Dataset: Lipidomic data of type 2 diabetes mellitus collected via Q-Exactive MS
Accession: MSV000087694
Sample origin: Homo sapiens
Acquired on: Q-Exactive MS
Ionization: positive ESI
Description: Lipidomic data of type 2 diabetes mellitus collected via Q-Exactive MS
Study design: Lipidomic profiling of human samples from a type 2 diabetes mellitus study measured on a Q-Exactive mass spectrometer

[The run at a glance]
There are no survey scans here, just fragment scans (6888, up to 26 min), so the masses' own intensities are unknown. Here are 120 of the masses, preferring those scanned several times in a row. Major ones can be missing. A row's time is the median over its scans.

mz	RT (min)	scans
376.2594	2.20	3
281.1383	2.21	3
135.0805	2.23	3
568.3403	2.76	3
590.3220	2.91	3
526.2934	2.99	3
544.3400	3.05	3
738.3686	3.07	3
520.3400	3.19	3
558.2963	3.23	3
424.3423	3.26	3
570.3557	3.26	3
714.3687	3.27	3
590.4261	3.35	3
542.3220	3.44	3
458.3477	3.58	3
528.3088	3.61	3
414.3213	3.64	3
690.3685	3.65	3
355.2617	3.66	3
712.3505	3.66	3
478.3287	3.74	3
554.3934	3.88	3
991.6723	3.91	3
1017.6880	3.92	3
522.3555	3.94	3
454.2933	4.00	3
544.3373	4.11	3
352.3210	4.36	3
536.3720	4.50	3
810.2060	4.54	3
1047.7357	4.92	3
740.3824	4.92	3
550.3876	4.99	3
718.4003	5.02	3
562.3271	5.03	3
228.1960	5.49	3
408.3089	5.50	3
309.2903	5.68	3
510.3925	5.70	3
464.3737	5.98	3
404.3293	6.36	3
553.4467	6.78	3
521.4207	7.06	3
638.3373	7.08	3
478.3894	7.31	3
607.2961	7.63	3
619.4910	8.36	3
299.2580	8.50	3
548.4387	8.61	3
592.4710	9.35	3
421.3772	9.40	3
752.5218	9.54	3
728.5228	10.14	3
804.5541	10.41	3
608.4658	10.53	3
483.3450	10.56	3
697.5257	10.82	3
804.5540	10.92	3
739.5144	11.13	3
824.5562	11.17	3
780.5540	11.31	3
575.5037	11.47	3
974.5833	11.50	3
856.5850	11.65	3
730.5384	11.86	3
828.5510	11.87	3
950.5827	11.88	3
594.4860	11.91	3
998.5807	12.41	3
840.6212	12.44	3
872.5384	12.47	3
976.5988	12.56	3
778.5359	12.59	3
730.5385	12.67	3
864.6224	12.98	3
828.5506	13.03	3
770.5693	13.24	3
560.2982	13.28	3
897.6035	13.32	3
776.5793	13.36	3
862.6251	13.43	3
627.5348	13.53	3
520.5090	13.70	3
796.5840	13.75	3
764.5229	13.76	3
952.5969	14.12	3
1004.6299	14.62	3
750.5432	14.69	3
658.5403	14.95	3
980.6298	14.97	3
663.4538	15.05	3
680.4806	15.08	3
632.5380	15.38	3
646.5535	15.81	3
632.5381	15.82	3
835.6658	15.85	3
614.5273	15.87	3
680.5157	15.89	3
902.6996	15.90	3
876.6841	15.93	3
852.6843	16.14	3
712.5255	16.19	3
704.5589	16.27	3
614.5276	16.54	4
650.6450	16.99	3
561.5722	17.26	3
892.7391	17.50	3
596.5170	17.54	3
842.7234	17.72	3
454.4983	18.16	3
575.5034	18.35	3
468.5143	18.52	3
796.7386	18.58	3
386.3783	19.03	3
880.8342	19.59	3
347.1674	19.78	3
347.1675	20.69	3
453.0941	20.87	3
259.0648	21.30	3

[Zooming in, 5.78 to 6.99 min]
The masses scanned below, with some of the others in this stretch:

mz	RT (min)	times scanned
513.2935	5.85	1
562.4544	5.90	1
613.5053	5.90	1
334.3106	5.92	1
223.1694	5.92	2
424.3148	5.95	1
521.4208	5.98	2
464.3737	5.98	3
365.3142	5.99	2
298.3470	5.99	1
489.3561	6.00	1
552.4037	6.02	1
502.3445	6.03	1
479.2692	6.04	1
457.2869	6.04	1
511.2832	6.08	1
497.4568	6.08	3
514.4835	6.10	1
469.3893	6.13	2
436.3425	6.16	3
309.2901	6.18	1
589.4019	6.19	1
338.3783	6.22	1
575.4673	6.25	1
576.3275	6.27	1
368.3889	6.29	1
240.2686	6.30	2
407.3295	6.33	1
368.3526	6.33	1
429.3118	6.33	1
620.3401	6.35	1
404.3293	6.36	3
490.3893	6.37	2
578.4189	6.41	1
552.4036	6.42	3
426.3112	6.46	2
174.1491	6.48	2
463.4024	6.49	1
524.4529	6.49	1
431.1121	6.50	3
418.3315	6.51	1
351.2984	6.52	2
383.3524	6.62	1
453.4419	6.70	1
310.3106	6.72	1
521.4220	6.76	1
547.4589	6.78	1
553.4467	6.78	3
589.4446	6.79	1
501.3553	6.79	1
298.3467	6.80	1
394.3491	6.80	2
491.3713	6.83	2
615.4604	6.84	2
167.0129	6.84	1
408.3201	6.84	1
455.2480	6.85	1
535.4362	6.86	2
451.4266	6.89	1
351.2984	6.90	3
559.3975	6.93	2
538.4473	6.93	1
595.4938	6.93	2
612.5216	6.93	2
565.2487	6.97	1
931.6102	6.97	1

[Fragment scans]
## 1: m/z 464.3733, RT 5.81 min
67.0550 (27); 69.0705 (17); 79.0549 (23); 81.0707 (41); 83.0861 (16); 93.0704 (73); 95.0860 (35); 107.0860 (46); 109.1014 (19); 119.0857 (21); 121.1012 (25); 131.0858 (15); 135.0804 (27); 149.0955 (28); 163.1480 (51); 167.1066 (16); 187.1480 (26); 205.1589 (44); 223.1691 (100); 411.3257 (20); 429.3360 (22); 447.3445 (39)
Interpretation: Ion formula probably C28H50NO4+. Confidence 0.50.
Annotated peaks:
205.1589 C14H21O+
187.1480 C14H19+
167.1066 C10H15O2+
163.1480 C12H19+
135.0804 C9H11O+
131.0858 C10H11+
121.1012 C9H13+
119.0857 C9H11+
109.1014 C8H13+
107.0860 C8H11+
95.0860 C7H11+
93.0704 C7H9+
83.0861 C6H11+
81.0707 C6H9+
79.0549 C6H7+
69.0705 C5H9+
67.0550 C5H7+

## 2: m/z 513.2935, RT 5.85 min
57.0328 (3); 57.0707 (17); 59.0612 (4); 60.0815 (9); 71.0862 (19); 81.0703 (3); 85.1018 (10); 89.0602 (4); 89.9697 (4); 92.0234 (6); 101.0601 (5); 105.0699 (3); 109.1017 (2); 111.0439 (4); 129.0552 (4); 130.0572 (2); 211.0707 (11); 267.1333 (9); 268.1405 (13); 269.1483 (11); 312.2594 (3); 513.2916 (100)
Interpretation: Fragments with one fitting formula: 129.0552 C6H9O3+, 109.1017 C8H13+, 105.0699 C8H9+, 101.0601 C5H9O2+, 89.0602 C4H9O2+, 85.1018 C6H13+, 81.0703 C6H9+, 71.0862 C5H11+, 60.0815 C3H10N+, 59.0612 C2H7N2+, 57.0707 C4H9+. Often a marker: 89.0602 (polyethylene glycol unit); isomers are possible.

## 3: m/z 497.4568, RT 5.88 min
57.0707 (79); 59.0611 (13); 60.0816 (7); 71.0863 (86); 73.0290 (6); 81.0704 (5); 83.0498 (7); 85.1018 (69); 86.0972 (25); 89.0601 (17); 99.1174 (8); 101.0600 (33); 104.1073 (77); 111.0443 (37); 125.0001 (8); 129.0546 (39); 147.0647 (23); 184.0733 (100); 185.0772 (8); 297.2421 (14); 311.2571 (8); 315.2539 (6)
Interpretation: Fragments with one fitting formula: 129.0546 C6H9O3+, 111.0443 C6H7O2+, 104.1073 C5H14NO+, 101.0600 C5H9O2+, 99.1174 C7H15+, 89.0601 C4H9O2+, 86.0972 C5H12N+, 85.1018 C6H13+, 83.0498 C5H7O+, 73.0290 C3H5O2+, 71.0863 C5H11+, 59.0611 C2H7N2+. Often a marker: 104.1073 (choline), 89.0601 (polyethylene glycol unit); isomers are possible.

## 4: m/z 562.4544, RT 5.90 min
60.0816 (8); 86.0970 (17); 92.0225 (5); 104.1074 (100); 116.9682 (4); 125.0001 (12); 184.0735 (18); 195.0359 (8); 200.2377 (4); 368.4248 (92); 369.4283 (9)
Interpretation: Fragments with one fitting formula: 104.1074 C5H14NO+, 86.0970 C5H12N+. Often a marker: 104.1074 (choline); isomers are possible.

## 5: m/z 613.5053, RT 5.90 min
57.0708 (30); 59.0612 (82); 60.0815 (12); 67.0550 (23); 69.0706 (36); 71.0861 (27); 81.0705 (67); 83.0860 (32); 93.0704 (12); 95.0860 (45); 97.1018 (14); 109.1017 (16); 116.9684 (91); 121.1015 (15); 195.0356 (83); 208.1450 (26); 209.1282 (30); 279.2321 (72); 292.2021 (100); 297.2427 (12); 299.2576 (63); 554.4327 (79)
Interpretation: Mass differences fit C3H9N to 554.4327. Fragments with one fitting formula: 121.1015 C9H13+, 109.1017 C8H13+, 97.1018 C7H13+, 95.0860 C7H11+, 93.0704 C7H9+, 83.0860 C6H11+, 81.0705 C6H9+, 71.0861 C5H11+, 69.0706 C5H9+, 67.0550 C5H7+, 60.0815 C3H10N+.

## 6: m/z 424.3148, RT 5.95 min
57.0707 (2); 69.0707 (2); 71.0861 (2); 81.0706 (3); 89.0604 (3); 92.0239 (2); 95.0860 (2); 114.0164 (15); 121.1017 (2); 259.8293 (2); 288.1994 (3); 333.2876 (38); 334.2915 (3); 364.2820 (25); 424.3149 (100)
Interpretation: Fragments with one fitting formula: 95.0860 C7H11+, 89.0604 C4H9O2+, 81.0706 C6H9+, 71.0861 C5H11+, 69.0707 C5H9+, 57.0707 C4H9+.

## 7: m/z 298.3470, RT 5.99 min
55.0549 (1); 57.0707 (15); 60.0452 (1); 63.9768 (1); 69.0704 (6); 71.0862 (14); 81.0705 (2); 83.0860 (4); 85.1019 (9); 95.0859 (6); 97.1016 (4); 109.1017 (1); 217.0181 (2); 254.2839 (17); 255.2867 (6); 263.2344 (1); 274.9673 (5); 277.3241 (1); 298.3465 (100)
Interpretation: The ion is C20H44N+. Confidence 0.96.
Annotated peaks:
298.3465 C20H44N+ precursor
97.1016 C7H13+
85.1019 C6H13+
83.0860 C6H11+
71.0862 C5H11+
69.0704 C5H9+
57.0707 C4H9+
55.0549 C4H7+

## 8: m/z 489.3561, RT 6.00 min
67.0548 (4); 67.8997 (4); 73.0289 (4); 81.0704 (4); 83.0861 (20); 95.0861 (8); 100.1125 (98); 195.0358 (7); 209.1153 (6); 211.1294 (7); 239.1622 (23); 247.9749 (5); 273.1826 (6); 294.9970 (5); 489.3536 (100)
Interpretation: Fragments with one fitting formula: 100.1125 C6H14N+, 95.0861 C7H11+, 83.0861 C6H11+.

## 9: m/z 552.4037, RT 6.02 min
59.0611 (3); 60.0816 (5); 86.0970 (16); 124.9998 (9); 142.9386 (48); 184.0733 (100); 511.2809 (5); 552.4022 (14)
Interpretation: Probably PC O-20:0, C28H58NO7P, as [M+H]+. Confidence 0.80.
Annotated peaks:
552.4022 C28H59NO7P+ precursor
184.0733 C5H15NO4P+
124.9998 C2H6O4P+
86.0970 C5H12N+
60.0816 C3H10N+

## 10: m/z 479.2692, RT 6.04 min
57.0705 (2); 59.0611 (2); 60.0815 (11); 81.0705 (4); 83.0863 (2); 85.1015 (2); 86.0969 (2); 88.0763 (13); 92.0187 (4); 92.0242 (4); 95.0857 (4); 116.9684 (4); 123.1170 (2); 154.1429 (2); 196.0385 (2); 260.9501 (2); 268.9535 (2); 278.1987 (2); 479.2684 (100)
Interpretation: Fragments with one fitting formula: 123.1170 C9H15+, 95.0857 C7H11+, 92.0242 C4H2N3+, 88.0763 C4H10NO+, 86.0969 C5H12N+, 85.1015 C6H13+, 83.0863 C6H11+, 81.0705 C6H9+, 60.0815 C3H10N+, 59.0611 C2H7N2+, 57.0705 C4H9+. Often a marker: 86.0969 (leucine or isoleucine immonium); isomers are possible.

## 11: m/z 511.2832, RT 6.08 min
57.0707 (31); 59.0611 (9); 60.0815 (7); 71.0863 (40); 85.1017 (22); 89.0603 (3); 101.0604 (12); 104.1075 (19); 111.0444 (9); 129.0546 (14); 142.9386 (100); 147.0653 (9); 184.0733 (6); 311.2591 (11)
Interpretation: Fragments with one fitting formula: 129.0546 C6H9O3+, 111.0444 C6H7O2+, 104.1075 C5H14NO+, 101.0604 C5H9O2+, 85.1017 C6H13+, 71.0863 C5H11+, 60.0815 C3H10N+, 59.0611 C2H7N2+. Often a marker: 104.1075 (choline); isomers are possible.

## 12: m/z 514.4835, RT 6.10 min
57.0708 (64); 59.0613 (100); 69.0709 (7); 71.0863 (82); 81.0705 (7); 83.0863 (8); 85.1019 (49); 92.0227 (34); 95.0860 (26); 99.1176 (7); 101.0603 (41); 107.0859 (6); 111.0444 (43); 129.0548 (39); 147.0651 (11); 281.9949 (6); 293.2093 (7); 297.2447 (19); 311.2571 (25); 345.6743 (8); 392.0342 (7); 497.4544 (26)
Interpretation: Likely formula C31H60O4 ([M+NH4]+, ion C31H64NO4+). Confidence 0.95.
Annotated peaks:
147.0651 C6H11O4+
129.0548 C6H9O3+
111.0444 C6H7O2+
107.0859 C8H11+
101.0603 C5H9O2+
99.1176 C7H15+
95.0860 C7H11+
85.1019 C6H13+
83.0863 C6H11+
81.0705 C6H9+
71.0863 C5H11+
69.0709 C5H9+
57.0708 C4H9+
Candidates for C31H60O4 [M+NH4]+, with the chance of each:
1-O-dodecyl 6-O-tridecyl hexanedioate, CCCCCCCCCCCCCOC(=O)CCCCC(=O)OCCCCCCCCCCCC: 0.11
CC(C)CCCCCCCCCCOC(=O)CCCCC(=O)OCCCCCCCCCC(C)C (in silico): 0.04
other: 0.85

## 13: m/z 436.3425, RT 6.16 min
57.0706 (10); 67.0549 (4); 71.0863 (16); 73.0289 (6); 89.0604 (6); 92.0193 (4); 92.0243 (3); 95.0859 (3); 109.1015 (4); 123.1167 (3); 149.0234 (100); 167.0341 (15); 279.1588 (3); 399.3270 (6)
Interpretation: Likely formula C26H42O4 ([M+NH4]+, ion C26H46NO4+). Confidence 0.89. Class: Benzene and substituted derivatives.
Annotated peaks:
167.0341 C8H7O4+
149.0234 C8H5O3+
73.0289 C3H5O2+
71.0863 C5H11+
57.0706 C4H9+
Candidates for C26H42O4 [M+NH4]+, with the chance of each:
Dinonyl phthalate, CCCCCCCCCOC(=O)c1ccccc1C(=O)OCCCCCCCCC: 0.11
Octyl decyl phthalate, CCCCCCCCCCOC(=O)c1ccccc1C(=O)OCCCCCCCC: 0.05
1-O-heptyl 2-O-undecyl benzene-1,2-dicarboxylate, CCCCCCCCCCCOC(=O)c1ccccc1C(=O)OCCCCCCC: 0.04
bis(2-ethylheptyl) benzene-1,2-dicarboxylate, CCCCCC(CC)COC(=O)c1ccccc1C(=O)OCC(CC)CCCCC: 0.03
other: 0.77

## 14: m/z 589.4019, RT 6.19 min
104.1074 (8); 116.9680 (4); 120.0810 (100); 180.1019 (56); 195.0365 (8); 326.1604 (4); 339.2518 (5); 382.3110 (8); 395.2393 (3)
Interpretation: Fragments with one fitting formula: 120.0810 C8H10N+, 104.1074 C5H14NO+. Often a marker: 120.0810 (phenylalanine immonium); isomers are possible.

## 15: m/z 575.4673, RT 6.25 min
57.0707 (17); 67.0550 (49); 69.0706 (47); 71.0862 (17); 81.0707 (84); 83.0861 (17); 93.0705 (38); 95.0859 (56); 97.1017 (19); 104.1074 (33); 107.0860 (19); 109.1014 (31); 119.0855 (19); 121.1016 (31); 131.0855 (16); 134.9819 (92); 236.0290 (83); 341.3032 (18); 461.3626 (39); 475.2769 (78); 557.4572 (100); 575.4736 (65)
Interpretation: Fragments with one fitting formula: 131.0855 C10H11+, 121.1016 C9H13+, 119.0855 C9H11+, 109.1014 C8H13+, 107.0860 C8H11+, 104.1074 C5H14NO+, 97.1017 C7H13+, 95.0859 C7H11+, 93.0705 C7H9+, 83.0861 C6H11+, 81.0707 C6H9+, 71.0862 C5H11+, 69.0706 C5H9+, 67.0550 C5H7+. Often a marker: 104.1074 (choline); isomers are possible.

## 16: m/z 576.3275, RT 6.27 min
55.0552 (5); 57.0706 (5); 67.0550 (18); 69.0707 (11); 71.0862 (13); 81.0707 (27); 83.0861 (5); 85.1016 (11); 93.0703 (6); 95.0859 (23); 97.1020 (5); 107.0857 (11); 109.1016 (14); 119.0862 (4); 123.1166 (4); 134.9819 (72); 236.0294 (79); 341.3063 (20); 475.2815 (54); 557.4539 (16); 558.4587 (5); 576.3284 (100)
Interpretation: Likely formula C26H52NO9P ([M+Na]+, ion C26H52NNaO9P+). Confidence 0.72.
Annotated peaks:
576.3284 C26H52NNaO9P+ precursor
475.2815 C22H45NaO7P+
341.3063 C21H41O3+
236.0294 C5H12NNaO6P+
134.9819 CH5NaO4P+
123.1166 C9H15+
119.0862 C9H11+
109.1016 C8H13+
107.0857 C8H11+
97.1020 C7H13+
95.0859 C7H11+
93.0703 C7H9+
85.1016 C6H13+
83.0861 C6H11+
81.0707 C6H9+
71.0862 C5H11+
69.0707 C5H9+
67.0550 C5H7+
57.0706 C4H9+
55.0552 C4H7+

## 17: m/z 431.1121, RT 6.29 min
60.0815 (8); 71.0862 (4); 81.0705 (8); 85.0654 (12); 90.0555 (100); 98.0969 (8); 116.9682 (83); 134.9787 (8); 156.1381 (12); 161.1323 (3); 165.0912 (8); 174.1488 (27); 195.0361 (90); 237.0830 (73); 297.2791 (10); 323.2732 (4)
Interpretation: Fragments with one fitting formula: 98.0969 C6H12N+, 90.0555 C3H8NO2+, 85.0654 C5H9O+, 81.0705 C6H9+, 60.0815 C3H10N+.

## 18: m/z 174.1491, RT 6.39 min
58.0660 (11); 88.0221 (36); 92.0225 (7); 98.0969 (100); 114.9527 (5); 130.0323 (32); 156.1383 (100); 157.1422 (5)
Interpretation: The ion is C9H20NO2+. Confidence 1.00.
Annotated peaks:
156.1383 C9H18NO+ loss of H2O
98.0969 C6H12N+ loss of C3H8O2
58.0660 C3H8N+

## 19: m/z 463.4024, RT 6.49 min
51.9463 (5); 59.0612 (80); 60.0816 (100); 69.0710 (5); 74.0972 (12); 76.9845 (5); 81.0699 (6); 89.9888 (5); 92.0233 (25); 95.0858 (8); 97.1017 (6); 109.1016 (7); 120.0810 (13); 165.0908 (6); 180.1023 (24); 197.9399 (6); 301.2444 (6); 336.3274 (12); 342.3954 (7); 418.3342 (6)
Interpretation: Fragments with one fitting formula: 120.0810 C8H10N+, 109.1016 C8H13+, 97.1017 C7H13+, 95.0858 C7H11+, 81.0699 C6H9+, 74.0972 C4H12N+.

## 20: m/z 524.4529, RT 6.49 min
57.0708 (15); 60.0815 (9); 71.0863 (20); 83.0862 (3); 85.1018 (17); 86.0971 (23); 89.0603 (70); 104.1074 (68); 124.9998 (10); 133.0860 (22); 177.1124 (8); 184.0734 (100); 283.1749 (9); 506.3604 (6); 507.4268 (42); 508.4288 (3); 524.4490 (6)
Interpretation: Fragments with one fitting formula: 133.0860 C6H13O3+, 104.1074 C5H14NO+, 89.0603 C4H9O2+, 86.0971 C5H12N+, 85.1018 C6H13+, 71.0863 C5H11+, 60.0815 C3H10N+. Often a marker: 133.0860 (polyethylene glycol unit), 104.1074 (choline), 89.0603 (polyethylene glycol unit); isomers are possible.

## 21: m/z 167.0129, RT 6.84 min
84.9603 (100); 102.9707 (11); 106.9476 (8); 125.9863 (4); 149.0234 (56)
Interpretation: Likely inorganic or metal-containing ion. Confidence 0.80.

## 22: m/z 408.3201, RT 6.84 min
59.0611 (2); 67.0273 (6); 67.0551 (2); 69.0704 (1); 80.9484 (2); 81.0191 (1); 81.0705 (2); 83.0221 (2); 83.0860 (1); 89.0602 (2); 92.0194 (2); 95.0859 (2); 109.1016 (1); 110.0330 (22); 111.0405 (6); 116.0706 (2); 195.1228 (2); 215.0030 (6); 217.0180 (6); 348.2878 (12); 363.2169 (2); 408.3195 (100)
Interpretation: Fragments with one fitting formula: 116.0706 C5H10NO2+, 109.1016 C8H13+, 95.0859 C7H11+, 89.0602 C4H9O2+, 83.0860 C6H11+, 81.0705 C6H9+, 69.0704 C5H9+, 59.0611 C2H7N2+.

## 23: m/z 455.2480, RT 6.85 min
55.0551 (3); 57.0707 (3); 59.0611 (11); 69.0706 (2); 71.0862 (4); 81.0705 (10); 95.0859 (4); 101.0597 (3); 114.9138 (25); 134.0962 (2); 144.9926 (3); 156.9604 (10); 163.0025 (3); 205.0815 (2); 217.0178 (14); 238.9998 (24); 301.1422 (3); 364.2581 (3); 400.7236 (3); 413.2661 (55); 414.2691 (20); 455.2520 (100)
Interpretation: Fragments with one fitting formula: 95.0859 C7H11+, 81.0705 C6H9+, 71.0862 C5H11+, 59.0611 C2H7N2+.

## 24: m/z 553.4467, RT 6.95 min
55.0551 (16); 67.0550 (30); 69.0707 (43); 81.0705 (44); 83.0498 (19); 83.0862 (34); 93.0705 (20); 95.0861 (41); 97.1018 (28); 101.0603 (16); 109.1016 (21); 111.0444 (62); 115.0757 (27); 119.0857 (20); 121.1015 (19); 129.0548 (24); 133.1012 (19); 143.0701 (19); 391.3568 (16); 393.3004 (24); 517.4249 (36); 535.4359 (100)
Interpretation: Fragments with one fitting formula: 133.1012 C10H13+, 129.0548 C6H9O3+, 121.1015 C9H13+, 119.0857 C9H11+, 115.0757 C6H11O2+, 111.0444 C6H7O2+, 109.1016 C8H13+, 101.0603 C5H9O2+, 97.1018 C7H13+, 95.0861 C7H11+, 93.0705 C7H9+, 83.0862 C6H11+, 83.0498 C5H7O+, 81.0705 C6H9+, 69.0707 C5H9+, 67.0550 C5H7+.

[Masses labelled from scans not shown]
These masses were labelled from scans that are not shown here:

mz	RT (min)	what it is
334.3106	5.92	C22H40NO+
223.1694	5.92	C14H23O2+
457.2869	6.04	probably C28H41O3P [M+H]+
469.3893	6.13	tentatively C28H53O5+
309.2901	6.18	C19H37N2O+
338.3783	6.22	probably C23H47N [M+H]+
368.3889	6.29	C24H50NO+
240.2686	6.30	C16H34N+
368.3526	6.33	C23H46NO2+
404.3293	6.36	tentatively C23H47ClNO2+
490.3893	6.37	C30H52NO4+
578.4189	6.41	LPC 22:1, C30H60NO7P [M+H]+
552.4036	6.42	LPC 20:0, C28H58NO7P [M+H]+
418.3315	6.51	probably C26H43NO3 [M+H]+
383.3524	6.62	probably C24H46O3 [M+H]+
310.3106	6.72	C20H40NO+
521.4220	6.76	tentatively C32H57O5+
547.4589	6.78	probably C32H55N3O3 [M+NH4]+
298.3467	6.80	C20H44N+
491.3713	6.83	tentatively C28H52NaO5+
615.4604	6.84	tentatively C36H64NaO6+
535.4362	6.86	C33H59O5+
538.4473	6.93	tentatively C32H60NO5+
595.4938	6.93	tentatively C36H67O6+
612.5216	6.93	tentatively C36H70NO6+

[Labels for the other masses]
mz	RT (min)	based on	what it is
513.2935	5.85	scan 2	unlabelled
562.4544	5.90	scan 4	unlabelled
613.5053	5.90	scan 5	unlabelled
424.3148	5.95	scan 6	unlabelled
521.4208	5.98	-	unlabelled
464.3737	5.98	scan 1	tentatively C28H50NO4+
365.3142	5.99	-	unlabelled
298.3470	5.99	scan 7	C20H44N+
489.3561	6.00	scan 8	unlabelled
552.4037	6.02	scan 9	likely PC O-20:0, C28H58NO7P [M+H]+
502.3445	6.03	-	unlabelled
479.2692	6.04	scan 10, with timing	probably [M+Na]+ of the molecule that gives 457.2869 (C28H41O3P)
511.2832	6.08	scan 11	unlabelled
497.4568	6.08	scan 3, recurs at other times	unlabelled (perhaps background, or a peak's tail)
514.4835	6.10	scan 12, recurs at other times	probably C31H60O4 [M+NH4]+ (perhaps background, or a peak's tail)
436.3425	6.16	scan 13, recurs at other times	probably C26H42O4 [M+NH4]+ (perhaps background, or a peak's tail)
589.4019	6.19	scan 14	unlabelled
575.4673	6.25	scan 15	unlabelled
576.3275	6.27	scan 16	probably C26H52NO9P [M+Na]+
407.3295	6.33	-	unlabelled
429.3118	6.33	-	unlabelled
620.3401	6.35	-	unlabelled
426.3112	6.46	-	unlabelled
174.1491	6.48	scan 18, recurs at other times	C9H20NO2+ (perhaps background, or a peak's tail)
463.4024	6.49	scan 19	unlabelled
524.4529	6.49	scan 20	unlabelled
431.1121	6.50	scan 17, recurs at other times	unlabelled (perhaps background, or a peak's tail)
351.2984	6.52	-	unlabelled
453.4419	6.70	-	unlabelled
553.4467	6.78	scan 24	unlabelled
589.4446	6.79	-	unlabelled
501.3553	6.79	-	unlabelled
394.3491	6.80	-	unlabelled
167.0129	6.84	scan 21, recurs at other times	probably an inorganic or metal-containing ion (perhaps background, or a peak's tail)
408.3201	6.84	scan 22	unlabelled
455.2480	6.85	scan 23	unlabelled
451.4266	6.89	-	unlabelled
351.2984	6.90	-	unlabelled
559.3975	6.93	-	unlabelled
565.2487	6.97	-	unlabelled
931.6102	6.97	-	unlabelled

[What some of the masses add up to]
- At 6.04 min, 2 masses probably come from one molecule, C28H41O3P: 457.2869 [M+H]+ and 479.2692 [M+Na]+.